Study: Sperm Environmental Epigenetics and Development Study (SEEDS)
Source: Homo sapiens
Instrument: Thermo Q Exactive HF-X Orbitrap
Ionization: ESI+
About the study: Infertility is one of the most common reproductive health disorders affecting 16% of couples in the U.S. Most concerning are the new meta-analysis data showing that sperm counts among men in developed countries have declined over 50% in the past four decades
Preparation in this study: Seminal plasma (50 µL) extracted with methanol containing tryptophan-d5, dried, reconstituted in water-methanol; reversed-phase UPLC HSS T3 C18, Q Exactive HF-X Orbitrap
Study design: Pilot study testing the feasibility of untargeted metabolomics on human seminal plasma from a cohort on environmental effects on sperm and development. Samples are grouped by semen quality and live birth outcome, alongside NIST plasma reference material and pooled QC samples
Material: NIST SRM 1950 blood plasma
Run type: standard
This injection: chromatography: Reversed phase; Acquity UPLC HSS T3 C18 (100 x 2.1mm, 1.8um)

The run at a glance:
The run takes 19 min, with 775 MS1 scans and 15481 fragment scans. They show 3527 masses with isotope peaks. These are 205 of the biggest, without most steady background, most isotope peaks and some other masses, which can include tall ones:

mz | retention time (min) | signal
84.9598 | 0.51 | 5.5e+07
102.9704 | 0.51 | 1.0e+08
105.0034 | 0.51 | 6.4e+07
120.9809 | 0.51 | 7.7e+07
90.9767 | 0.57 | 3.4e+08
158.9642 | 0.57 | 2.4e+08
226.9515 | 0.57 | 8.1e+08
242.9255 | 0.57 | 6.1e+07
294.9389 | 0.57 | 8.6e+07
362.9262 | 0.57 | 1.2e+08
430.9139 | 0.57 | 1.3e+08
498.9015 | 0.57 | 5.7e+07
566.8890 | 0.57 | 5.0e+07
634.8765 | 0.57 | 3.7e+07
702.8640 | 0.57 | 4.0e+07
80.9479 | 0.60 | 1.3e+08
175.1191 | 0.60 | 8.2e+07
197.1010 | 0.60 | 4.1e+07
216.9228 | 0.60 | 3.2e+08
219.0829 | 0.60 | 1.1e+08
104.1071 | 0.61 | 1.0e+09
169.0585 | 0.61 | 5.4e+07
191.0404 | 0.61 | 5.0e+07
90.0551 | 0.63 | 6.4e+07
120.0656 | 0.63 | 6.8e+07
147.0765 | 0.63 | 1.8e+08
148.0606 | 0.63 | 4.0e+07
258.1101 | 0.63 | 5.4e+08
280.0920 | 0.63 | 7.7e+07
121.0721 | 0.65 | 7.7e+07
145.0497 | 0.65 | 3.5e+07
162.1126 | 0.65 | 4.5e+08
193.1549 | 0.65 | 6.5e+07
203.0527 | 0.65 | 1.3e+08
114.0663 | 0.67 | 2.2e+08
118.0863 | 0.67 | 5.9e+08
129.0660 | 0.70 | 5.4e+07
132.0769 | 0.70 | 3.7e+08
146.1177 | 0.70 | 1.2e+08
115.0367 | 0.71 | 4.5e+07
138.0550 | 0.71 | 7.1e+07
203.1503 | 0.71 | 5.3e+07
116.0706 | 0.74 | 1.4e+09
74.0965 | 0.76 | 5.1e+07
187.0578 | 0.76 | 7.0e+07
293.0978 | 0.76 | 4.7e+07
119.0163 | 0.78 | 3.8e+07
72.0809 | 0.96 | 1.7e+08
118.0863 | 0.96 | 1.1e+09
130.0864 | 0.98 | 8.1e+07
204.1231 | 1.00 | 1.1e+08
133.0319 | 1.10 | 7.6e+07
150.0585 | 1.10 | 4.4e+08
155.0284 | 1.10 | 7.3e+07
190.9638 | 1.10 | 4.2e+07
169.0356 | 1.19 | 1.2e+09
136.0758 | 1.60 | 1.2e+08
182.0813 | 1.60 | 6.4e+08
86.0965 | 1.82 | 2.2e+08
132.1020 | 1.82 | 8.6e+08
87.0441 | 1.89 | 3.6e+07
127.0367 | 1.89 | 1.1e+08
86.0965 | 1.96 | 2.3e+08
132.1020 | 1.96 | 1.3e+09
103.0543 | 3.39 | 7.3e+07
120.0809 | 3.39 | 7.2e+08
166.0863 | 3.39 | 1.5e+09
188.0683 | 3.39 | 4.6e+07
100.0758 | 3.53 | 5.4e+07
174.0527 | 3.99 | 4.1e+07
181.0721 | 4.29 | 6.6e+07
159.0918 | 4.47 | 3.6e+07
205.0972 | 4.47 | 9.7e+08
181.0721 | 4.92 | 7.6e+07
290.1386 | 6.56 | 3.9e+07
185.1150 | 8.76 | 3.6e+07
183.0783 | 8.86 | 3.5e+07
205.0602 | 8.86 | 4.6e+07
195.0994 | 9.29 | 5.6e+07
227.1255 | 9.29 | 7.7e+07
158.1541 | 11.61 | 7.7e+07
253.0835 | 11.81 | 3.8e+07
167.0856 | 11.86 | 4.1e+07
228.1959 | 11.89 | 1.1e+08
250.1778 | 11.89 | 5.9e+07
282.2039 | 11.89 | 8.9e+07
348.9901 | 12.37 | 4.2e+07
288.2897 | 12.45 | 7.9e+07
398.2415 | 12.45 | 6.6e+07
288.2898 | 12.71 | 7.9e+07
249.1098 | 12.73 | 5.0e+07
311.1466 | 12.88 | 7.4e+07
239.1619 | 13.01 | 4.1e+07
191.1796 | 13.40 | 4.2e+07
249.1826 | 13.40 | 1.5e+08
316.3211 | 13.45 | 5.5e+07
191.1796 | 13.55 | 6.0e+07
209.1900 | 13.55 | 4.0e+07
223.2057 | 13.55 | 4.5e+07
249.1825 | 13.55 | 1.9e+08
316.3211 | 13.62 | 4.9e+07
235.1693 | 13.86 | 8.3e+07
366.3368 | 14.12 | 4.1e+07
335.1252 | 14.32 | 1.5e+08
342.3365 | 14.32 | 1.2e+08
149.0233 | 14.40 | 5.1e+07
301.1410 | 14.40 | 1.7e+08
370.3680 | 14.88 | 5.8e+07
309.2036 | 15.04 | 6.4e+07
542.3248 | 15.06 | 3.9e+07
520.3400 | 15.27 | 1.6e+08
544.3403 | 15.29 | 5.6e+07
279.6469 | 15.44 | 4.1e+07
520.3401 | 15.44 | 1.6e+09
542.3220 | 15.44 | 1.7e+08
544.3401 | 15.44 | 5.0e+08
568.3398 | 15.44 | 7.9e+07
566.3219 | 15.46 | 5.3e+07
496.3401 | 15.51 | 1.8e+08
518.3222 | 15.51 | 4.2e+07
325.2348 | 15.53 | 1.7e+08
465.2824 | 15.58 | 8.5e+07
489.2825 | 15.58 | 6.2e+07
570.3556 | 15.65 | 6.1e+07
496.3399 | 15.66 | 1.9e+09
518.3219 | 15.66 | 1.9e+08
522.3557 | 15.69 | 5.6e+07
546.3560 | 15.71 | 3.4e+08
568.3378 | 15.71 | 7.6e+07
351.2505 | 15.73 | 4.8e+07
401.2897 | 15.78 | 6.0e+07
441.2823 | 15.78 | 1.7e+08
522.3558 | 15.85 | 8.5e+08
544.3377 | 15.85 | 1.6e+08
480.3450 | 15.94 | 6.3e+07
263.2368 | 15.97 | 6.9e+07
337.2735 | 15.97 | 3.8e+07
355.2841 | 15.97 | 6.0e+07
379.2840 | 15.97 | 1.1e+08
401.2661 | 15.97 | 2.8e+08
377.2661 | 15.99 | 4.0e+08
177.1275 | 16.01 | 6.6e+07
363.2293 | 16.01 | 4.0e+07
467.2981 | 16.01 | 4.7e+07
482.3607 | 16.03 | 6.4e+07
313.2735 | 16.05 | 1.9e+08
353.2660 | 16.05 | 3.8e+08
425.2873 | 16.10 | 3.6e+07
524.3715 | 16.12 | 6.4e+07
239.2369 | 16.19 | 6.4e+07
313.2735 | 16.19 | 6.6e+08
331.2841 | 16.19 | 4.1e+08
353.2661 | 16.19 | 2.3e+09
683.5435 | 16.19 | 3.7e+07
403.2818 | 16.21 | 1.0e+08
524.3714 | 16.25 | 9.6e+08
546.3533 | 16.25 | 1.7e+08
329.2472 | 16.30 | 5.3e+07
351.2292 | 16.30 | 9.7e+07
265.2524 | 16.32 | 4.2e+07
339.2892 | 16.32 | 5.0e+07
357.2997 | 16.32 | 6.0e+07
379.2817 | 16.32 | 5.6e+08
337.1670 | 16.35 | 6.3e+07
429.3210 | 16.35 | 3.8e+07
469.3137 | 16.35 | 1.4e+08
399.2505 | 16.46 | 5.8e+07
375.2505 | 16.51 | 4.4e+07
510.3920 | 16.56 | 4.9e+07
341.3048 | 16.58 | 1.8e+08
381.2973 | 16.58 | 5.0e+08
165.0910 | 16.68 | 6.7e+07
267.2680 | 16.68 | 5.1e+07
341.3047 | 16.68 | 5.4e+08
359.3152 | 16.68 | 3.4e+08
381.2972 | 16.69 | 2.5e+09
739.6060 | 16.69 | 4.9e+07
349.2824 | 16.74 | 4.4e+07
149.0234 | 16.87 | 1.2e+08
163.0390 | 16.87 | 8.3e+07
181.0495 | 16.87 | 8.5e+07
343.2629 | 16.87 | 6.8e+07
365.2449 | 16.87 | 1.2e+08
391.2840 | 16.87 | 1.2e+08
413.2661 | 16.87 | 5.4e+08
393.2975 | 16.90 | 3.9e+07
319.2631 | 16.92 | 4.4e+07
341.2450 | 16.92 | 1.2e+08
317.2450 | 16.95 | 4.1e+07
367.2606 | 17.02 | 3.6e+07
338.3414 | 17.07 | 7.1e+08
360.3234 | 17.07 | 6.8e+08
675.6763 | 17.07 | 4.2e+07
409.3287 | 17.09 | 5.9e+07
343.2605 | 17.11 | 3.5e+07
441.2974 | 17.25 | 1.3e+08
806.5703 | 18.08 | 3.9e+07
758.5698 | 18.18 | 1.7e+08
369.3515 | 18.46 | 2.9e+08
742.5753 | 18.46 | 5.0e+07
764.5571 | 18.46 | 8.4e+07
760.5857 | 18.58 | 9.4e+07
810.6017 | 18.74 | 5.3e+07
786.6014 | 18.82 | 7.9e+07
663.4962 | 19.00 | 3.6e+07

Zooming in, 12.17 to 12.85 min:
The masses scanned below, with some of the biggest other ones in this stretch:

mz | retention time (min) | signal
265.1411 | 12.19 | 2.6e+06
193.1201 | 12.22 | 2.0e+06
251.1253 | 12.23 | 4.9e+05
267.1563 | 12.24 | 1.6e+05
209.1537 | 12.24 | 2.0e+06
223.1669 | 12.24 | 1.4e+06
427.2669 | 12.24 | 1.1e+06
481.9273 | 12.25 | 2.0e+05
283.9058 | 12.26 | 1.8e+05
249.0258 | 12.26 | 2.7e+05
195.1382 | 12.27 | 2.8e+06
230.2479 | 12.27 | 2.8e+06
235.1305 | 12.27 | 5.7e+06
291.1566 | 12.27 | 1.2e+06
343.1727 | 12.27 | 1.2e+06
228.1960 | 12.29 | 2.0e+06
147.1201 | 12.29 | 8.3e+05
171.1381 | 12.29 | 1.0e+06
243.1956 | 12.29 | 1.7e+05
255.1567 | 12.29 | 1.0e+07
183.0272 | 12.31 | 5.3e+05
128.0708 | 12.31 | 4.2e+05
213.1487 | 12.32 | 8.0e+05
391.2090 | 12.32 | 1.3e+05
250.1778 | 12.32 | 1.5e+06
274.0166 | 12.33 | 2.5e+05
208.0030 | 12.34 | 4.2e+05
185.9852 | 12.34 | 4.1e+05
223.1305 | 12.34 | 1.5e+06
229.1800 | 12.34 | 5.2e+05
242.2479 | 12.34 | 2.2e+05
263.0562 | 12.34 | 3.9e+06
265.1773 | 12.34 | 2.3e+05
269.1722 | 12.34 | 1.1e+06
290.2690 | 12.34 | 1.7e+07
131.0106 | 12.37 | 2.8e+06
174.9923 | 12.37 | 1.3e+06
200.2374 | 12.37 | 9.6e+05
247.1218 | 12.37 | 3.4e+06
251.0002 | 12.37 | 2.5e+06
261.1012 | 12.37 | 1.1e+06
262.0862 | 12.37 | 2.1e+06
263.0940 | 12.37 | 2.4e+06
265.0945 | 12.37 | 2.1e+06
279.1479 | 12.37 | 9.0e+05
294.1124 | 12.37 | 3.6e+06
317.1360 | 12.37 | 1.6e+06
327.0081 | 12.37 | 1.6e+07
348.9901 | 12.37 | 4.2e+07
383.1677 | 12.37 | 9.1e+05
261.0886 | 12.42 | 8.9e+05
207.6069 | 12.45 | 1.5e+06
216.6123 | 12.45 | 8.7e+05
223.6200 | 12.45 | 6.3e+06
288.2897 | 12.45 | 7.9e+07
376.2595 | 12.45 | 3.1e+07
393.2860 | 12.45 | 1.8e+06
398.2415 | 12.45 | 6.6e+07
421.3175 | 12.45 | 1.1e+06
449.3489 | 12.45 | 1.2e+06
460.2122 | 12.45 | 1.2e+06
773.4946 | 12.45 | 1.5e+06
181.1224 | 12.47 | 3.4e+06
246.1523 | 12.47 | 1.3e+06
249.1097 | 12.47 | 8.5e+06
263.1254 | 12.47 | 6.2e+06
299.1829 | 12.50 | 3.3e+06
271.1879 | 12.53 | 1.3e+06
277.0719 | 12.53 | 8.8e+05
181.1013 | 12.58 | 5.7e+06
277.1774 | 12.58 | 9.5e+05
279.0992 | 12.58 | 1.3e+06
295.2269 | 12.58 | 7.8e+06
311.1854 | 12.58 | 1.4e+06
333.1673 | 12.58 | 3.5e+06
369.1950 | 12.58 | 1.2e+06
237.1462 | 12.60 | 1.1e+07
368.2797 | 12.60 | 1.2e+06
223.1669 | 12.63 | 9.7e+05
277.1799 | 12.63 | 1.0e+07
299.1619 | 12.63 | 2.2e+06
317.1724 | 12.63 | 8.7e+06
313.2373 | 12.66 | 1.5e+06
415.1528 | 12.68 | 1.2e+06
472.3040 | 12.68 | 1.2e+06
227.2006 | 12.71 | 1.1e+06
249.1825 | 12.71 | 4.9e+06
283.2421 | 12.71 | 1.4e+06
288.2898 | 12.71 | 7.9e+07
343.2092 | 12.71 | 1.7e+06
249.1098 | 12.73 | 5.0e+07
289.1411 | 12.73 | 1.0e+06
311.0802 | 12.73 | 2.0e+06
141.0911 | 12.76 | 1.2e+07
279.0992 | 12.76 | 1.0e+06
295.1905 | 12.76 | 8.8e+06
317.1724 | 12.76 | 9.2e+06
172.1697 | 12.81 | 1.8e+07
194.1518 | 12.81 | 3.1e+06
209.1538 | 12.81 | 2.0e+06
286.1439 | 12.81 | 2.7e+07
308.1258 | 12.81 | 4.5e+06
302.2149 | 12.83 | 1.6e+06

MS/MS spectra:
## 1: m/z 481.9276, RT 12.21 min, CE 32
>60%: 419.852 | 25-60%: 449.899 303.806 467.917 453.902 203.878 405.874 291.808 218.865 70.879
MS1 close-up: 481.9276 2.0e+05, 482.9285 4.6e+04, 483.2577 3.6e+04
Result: Reads as inorganic or metal-containing ion.

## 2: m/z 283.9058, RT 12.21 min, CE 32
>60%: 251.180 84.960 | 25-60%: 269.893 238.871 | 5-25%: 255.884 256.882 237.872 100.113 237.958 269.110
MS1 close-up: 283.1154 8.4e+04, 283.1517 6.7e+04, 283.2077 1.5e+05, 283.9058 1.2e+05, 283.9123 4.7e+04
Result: Reads as inorganic or metal-containing ion. The spectrum may be mixed.

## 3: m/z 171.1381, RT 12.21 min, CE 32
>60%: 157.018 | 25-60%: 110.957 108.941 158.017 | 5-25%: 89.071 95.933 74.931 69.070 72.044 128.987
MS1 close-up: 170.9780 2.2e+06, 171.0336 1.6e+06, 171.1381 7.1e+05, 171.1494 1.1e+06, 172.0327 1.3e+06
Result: Ion formula probably C10H19O2+. The call may need more than this one scan. Some main peaks are unassigned, so the spectrum may be mixed. The spectrum may be mixed.

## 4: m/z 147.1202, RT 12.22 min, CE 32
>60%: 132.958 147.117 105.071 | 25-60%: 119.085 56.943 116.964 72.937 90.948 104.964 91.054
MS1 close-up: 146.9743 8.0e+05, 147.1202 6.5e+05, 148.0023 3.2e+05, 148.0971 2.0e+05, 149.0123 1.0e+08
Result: Unknown. The spectrum may be mixed.

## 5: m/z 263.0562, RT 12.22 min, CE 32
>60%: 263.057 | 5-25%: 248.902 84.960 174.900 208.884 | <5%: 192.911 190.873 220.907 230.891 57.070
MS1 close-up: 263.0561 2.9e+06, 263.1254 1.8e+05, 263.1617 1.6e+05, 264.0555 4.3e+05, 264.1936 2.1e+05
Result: Reads as inorganic or metal-containing ion.

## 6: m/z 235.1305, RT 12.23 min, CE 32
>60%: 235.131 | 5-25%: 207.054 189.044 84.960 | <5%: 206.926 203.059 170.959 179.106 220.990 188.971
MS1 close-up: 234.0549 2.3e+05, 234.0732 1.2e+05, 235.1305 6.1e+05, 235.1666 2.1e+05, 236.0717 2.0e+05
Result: The ion is C12H20NaO3+. This ion alone may not settle the call.

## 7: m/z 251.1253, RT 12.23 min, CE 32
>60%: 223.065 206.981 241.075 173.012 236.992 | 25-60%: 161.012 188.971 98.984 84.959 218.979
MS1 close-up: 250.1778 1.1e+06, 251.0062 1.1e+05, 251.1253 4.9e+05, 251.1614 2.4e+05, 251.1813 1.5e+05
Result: No annotation. The spectrum may be mixed.

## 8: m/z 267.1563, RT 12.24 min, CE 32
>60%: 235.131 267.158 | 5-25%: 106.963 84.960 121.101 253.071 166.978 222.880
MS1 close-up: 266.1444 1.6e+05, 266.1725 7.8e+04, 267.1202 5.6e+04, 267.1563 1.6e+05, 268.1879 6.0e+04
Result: Precursor loses CH4O to 235.131.

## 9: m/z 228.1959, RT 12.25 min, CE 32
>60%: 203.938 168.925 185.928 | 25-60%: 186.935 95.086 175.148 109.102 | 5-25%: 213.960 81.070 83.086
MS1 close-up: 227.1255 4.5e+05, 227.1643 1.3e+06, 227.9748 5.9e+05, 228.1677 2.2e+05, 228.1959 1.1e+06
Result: The ion is C13H26NO2+. Some main peaks are unassigned, so the spectrum may be mixed.

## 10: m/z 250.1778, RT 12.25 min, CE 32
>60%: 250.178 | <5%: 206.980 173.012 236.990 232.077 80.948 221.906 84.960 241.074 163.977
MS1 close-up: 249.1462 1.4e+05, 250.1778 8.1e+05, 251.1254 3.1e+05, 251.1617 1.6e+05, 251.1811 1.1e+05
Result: The ion is C13H25NNaO2+. This ion alone may not settle the call.

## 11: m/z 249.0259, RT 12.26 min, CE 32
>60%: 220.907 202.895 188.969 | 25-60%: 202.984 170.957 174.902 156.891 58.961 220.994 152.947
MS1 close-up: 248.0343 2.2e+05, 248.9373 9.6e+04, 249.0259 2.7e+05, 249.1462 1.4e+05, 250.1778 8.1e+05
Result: Reads as inorganic or metal-containing ion. The spectrum may be mixed.

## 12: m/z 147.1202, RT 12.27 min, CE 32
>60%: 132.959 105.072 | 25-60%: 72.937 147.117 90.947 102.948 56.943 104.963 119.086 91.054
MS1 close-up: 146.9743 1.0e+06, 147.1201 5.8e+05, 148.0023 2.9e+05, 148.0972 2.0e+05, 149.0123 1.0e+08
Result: Precursor loses C3H6 to 105.072. The spectrum may be mixed.

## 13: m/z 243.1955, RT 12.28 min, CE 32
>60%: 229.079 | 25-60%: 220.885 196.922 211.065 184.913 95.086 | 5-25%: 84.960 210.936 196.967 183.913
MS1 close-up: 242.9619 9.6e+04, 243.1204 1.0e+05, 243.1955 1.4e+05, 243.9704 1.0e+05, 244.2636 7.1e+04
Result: Fragments with one fitting formula: 95.086 C7H11+. The spectrum may be mixed.

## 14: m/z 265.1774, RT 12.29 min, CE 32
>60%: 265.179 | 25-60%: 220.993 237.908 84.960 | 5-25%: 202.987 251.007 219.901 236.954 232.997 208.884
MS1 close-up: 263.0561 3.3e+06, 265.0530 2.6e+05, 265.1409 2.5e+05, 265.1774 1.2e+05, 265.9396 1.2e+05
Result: No annotation. The spectrum may be mixed.

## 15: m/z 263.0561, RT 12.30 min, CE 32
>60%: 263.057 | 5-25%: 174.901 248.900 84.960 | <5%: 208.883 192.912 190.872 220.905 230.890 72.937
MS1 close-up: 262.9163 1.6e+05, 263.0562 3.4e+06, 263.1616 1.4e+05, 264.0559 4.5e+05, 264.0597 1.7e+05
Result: Reads as inorganic or metal-containing ion.

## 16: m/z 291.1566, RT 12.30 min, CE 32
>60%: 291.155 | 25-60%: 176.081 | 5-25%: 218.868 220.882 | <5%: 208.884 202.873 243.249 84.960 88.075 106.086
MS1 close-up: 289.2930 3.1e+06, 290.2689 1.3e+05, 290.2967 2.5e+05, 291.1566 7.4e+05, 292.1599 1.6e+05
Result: Reads as inorganic or metal-containing ion.

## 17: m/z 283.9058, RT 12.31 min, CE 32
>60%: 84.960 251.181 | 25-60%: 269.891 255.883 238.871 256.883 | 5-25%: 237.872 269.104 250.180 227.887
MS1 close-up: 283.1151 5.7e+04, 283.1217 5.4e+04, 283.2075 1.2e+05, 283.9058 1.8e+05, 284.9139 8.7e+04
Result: Reads as inorganic or metal-containing ion.

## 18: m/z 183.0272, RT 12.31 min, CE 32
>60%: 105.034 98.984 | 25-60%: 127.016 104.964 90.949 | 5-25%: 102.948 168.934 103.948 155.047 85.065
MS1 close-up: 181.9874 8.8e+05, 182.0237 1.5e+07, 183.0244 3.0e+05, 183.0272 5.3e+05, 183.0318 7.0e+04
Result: Reads as inorganic or metal-containing ion. The spectrum may be mixed.

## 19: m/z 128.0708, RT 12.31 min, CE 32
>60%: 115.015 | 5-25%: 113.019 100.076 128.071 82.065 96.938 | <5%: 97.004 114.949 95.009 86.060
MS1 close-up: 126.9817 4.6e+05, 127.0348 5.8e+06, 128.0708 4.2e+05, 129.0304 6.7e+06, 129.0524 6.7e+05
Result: The ion is C6H10NO2+. This scan alone may not settle the call. Some main peaks are unassigned, so the spectrum may be mixed. The spectrum may be mixed.

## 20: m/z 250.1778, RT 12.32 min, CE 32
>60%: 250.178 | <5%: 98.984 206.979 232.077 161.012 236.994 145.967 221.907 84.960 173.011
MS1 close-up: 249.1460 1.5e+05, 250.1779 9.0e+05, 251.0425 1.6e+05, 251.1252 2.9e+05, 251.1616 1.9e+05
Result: The ion is C13H25NNaO2+. This ion alone may not settle the call.

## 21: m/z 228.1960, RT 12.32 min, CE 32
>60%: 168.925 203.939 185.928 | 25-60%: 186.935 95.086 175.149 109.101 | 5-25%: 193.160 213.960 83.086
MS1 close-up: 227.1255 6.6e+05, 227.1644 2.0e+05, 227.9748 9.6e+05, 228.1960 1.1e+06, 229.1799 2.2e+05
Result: The ion is C13H26NO2+. Some main peaks are unassigned, so the spectrum may be mixed. The spectrum may be mixed.

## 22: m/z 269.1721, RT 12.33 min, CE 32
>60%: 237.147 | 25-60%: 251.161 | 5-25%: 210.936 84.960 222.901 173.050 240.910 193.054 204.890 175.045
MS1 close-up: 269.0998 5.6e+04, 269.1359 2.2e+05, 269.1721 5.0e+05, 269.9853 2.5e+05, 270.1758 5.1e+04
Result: Precursor loses H2O to 251.161, CH4O to 237.147.

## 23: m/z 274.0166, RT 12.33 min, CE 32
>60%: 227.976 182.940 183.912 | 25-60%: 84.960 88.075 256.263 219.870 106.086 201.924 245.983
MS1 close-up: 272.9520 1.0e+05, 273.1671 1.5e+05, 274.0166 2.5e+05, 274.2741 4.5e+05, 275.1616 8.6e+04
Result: Reads as inorganic or metal-containing ion. The spectrum may be mixed.

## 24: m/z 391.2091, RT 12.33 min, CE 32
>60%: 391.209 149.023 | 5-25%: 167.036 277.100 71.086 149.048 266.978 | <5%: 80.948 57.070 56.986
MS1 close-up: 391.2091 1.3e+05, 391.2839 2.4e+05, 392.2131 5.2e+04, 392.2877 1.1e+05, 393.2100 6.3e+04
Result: Ion C20H32NaO6+, likely [M+Na]+ of C20H32O6; structure open. This scan alone may not settle the call. The spectrum may be mixed.
Fragment ions: 57.070 = C4H9+; 71.086 = C5H11+; 149.023 = C8H5O3+; 391.209 = precursor

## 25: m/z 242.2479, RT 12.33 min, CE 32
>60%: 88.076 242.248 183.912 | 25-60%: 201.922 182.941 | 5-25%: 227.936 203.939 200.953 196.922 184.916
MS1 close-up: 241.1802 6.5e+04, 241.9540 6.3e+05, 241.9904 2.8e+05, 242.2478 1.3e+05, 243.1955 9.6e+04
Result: Ion formula probably C15H32NO+. The spectrum may be mixed.

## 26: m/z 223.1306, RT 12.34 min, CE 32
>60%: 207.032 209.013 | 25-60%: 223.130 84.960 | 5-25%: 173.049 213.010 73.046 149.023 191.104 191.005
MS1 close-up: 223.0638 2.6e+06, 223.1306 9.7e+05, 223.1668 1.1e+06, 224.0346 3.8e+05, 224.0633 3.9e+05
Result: Reads as siloxane background ion. The spectrum may be mixed.

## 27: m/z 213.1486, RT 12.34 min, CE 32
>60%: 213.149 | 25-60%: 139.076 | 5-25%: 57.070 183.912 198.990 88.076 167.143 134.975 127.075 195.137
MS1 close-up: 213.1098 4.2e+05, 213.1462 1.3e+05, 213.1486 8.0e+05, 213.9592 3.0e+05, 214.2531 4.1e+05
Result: The ion is C12H21O3+. The spectrum may be mixed.

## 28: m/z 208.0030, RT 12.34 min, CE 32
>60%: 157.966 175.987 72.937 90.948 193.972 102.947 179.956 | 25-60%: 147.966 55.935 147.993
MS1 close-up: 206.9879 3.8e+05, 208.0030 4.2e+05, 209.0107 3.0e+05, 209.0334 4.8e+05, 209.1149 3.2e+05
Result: Reads as inorganic or metal-containing ion.

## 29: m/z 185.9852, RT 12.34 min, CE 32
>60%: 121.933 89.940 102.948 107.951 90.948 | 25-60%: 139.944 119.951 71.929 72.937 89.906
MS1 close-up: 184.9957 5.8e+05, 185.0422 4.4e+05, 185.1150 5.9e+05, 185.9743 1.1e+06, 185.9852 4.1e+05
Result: Reads as inorganic or metal-containing ion. The spectrum may be mixed.

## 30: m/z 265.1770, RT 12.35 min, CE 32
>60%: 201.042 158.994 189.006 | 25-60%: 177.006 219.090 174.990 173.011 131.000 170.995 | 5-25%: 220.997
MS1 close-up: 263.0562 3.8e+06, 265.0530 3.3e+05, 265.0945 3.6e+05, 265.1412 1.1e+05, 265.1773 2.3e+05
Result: No confident match or formula. The spectrum may be mixed.

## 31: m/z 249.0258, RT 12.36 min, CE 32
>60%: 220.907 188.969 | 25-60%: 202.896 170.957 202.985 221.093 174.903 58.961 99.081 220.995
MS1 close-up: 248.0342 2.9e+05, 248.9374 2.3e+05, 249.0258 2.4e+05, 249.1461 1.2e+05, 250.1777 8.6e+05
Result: Reads as inorganic or metal-containing ion. The spectrum may be mixed.

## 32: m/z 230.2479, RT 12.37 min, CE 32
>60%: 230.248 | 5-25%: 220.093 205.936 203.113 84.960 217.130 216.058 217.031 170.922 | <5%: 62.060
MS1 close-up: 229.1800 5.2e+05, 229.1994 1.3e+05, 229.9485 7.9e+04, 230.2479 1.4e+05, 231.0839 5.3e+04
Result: Ion formula probably C14H32NO+.

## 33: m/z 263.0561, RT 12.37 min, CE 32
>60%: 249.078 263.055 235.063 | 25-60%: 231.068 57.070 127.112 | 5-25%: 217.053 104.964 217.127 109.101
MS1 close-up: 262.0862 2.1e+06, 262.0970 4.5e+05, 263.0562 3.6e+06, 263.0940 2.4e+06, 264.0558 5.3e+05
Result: Reads as inorganic or metal-containing ion. This scan alone may not settle the call.

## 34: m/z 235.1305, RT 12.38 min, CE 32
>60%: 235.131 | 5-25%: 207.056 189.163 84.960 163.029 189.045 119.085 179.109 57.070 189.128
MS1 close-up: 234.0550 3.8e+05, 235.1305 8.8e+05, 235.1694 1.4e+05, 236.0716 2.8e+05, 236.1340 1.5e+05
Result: The ion is C12H20NaO3+. This ion alone may not settle the call.

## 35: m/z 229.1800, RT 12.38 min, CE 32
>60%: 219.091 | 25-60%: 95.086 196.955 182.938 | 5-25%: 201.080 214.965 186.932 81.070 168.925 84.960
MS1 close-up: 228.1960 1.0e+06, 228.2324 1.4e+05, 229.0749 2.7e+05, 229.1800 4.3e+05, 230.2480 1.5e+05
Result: Ion formula probably C13H25O3+. Some main peaks are unassigned, so the spectrum may be mixed. The spectrum may be mixed.

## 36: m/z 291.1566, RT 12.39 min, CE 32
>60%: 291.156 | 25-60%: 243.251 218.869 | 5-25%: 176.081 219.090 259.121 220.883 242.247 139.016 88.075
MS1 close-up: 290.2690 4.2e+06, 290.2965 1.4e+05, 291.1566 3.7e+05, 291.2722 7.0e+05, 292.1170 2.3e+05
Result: Ion formula probably C15H24NaO4+. This scan alone may not settle the call. The spectrum may be mixed.

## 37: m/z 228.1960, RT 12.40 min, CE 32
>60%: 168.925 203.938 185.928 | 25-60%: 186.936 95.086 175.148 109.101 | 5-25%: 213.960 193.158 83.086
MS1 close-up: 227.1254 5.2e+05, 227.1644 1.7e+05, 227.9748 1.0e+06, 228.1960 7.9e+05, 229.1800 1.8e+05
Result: Ion formula probably C13H26NO2+. The call may need more than this one scan. Some main peaks are unassigned, so the spectrum may be mixed. The spectrum may be mixed.

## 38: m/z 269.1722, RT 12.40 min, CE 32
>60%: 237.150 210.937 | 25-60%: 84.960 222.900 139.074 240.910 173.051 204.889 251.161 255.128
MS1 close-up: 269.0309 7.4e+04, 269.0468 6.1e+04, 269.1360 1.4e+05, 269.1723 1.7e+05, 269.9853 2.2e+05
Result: Ion formula probably C13H26NaO4+. May be an in-source fragment. Some main peaks are unassigned, so the spectrum may be mixed. The spectrum may be mixed.

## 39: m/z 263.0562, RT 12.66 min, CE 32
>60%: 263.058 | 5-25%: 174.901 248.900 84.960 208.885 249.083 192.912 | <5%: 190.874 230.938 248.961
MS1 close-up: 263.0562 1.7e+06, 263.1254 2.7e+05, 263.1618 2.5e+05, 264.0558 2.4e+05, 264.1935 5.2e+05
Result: Reads as inorganic or metal-containing ion.

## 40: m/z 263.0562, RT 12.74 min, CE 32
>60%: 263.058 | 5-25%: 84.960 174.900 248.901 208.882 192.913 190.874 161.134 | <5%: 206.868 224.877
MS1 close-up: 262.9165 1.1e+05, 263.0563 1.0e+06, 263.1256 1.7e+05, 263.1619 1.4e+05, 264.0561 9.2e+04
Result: Reads as inorganic or metal-containing ion.

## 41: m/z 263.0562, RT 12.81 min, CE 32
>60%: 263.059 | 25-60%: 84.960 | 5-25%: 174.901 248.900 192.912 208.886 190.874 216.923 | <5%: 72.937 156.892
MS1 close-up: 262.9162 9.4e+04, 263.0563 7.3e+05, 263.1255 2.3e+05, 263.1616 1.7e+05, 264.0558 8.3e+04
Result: Reads as inorganic or metal-containing ion.

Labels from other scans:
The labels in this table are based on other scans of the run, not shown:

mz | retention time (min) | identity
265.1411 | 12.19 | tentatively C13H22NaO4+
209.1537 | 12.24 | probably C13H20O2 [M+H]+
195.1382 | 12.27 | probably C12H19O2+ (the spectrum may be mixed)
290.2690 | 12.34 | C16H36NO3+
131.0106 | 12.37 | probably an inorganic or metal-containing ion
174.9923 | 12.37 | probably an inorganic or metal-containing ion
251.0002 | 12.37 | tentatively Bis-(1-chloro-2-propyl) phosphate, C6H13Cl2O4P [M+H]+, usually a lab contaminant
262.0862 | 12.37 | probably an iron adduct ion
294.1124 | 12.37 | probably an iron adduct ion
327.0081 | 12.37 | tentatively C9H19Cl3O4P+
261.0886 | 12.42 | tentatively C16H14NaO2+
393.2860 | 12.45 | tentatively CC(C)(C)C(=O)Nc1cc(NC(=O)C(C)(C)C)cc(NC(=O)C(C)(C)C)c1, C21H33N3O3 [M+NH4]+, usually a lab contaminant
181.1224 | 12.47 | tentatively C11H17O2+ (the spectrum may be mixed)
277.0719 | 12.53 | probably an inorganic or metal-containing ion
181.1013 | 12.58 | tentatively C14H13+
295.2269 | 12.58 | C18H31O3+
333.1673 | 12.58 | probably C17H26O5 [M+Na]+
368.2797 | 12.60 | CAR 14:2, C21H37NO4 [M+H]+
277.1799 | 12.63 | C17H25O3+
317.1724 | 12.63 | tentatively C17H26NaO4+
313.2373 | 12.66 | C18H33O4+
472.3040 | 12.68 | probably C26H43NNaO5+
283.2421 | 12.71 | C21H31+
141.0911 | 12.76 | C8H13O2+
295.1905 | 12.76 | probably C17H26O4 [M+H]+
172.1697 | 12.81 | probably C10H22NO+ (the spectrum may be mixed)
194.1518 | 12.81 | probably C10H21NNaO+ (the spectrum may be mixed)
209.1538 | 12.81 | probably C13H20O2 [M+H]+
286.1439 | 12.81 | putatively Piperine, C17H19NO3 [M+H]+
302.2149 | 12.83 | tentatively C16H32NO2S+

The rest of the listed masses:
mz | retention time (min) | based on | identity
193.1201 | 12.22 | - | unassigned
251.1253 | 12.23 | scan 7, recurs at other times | unassigned (perhaps background, or a peak's tail)
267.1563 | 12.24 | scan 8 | unassigned
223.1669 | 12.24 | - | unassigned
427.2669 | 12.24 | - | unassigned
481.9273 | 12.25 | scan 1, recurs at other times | probably an inorganic or metal-containing ion (perhaps background, or a peak's tail)
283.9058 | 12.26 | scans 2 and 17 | probably an inorganic or metal-containing ion
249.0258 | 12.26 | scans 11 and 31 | probably an inorganic or metal-containing ion
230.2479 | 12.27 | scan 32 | tentatively C14H32NO+
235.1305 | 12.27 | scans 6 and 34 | probably C12H20NaO3+
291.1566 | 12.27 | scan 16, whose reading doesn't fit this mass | unassigned
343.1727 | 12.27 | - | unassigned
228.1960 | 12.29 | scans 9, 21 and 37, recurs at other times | probably C13H26NO2+ (the spectrum may be mixed) (perhaps background, or a peak's tail)
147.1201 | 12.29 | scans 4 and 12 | unassigned
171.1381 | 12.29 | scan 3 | tentatively C10H19O2+ (the spectrum may be mixed)
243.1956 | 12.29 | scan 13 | unassigned
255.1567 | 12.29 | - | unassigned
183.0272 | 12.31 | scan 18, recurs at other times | probably an inorganic or metal-containing ion (perhaps background, or a peak's tail)
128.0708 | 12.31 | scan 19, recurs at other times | probably C6H10NO2+ (the spectrum may be mixed) (perhaps background, or a peak's tail)
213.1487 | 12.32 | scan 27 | probably C12H21O3+ (the spectrum may be mixed)
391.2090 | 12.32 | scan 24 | probably C20H32O6 [M+Na]+ (the spectrum may be mixed)
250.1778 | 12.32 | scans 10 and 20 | probably C13H25NNaO2+
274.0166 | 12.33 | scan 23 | probably an inorganic or metal-containing ion
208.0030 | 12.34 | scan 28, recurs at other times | probably an inorganic or metal-containing ion (perhaps background, or a peak's tail)
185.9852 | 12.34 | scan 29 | probably an inorganic or metal-containing ion
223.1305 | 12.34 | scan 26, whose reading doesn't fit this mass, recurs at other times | unassigned (perhaps background, or a peak's tail)
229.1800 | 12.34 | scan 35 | tentatively C13H25O3+ (the spectrum may be mixed)
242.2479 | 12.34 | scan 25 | tentatively C15H32NO+ (the spectrum may be mixed)
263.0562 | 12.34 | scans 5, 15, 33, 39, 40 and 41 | probably an inorganic or metal-containing ion
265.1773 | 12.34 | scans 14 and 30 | unassigned
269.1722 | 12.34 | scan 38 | tentatively C13H26NaO4+ (the spectrum may be mixed)
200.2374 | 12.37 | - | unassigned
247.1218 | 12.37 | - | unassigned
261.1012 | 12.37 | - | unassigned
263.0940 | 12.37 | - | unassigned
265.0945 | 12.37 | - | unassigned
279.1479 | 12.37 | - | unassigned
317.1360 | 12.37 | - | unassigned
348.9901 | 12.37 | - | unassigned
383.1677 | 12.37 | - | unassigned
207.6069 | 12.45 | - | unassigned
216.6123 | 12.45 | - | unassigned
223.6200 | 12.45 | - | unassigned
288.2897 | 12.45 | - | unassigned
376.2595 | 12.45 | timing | probably [M+H]+ of the molecule that gives 393.2860 (C21H33N3O3), usually a lab contaminant
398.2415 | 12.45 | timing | probably [M+Na]+ of the molecule that gives 393.2860 (C21H33N3O3), usually a lab contaminant
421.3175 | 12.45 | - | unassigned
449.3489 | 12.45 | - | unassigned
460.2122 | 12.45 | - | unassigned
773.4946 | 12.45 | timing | probably [2M+Na]+ of the molecule that gives 393.2860 (C21H33N3O3), usually a lab contaminant
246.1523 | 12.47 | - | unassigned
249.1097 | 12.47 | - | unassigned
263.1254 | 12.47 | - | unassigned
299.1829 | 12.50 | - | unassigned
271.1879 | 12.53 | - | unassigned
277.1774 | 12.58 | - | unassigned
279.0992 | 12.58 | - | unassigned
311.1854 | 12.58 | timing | probably [M+H]+ of the molecule that gives 333.1673 (C17H26O5)
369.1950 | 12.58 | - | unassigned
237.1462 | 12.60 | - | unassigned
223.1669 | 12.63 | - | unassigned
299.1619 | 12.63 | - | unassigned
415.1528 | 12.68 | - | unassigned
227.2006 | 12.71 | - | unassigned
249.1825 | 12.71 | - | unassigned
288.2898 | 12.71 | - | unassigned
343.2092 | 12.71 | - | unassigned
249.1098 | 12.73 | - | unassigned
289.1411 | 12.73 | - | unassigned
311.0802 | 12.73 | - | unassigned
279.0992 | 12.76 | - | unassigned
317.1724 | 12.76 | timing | probably [M+Na]+ of the molecule that gives 295.1905 (C17H26O4)
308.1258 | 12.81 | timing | probably [M+Na]+ of the molecule that gives 286.1439 (putatively Piperine)

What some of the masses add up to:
- At 12.45 min, 4 masses probably come from one molecule, tentatively CC(C)(C)C(=O)Nc1cc(NC(=O)C(C)(C)C)cc(NC(=O)C(C)(C)C)c1 (C21H33N3O3), usually a lab contaminant: 393.2860 [M+NH4]+, 376.2595 [M+H]+, 398.2415 [M+Na]+ and 773.4946 [2M+Na]+.
- At 12.58 min, 2 masses probably come from one molecule, C17H26O5: 333.1673 [M+Na]+ and 311.1854 [M+H]+.
- At 12.76 min, 2 masses probably come from one molecule, C17H26O4: 295.1905 [M+H]+ and 317.1724 [M+Na]+.
- At 12.81 min, 2 masses probably come from one molecule, putatively Piperine (C17H19NO3): 286.1439 [M+H]+ and 308.1258 [M+Na]+.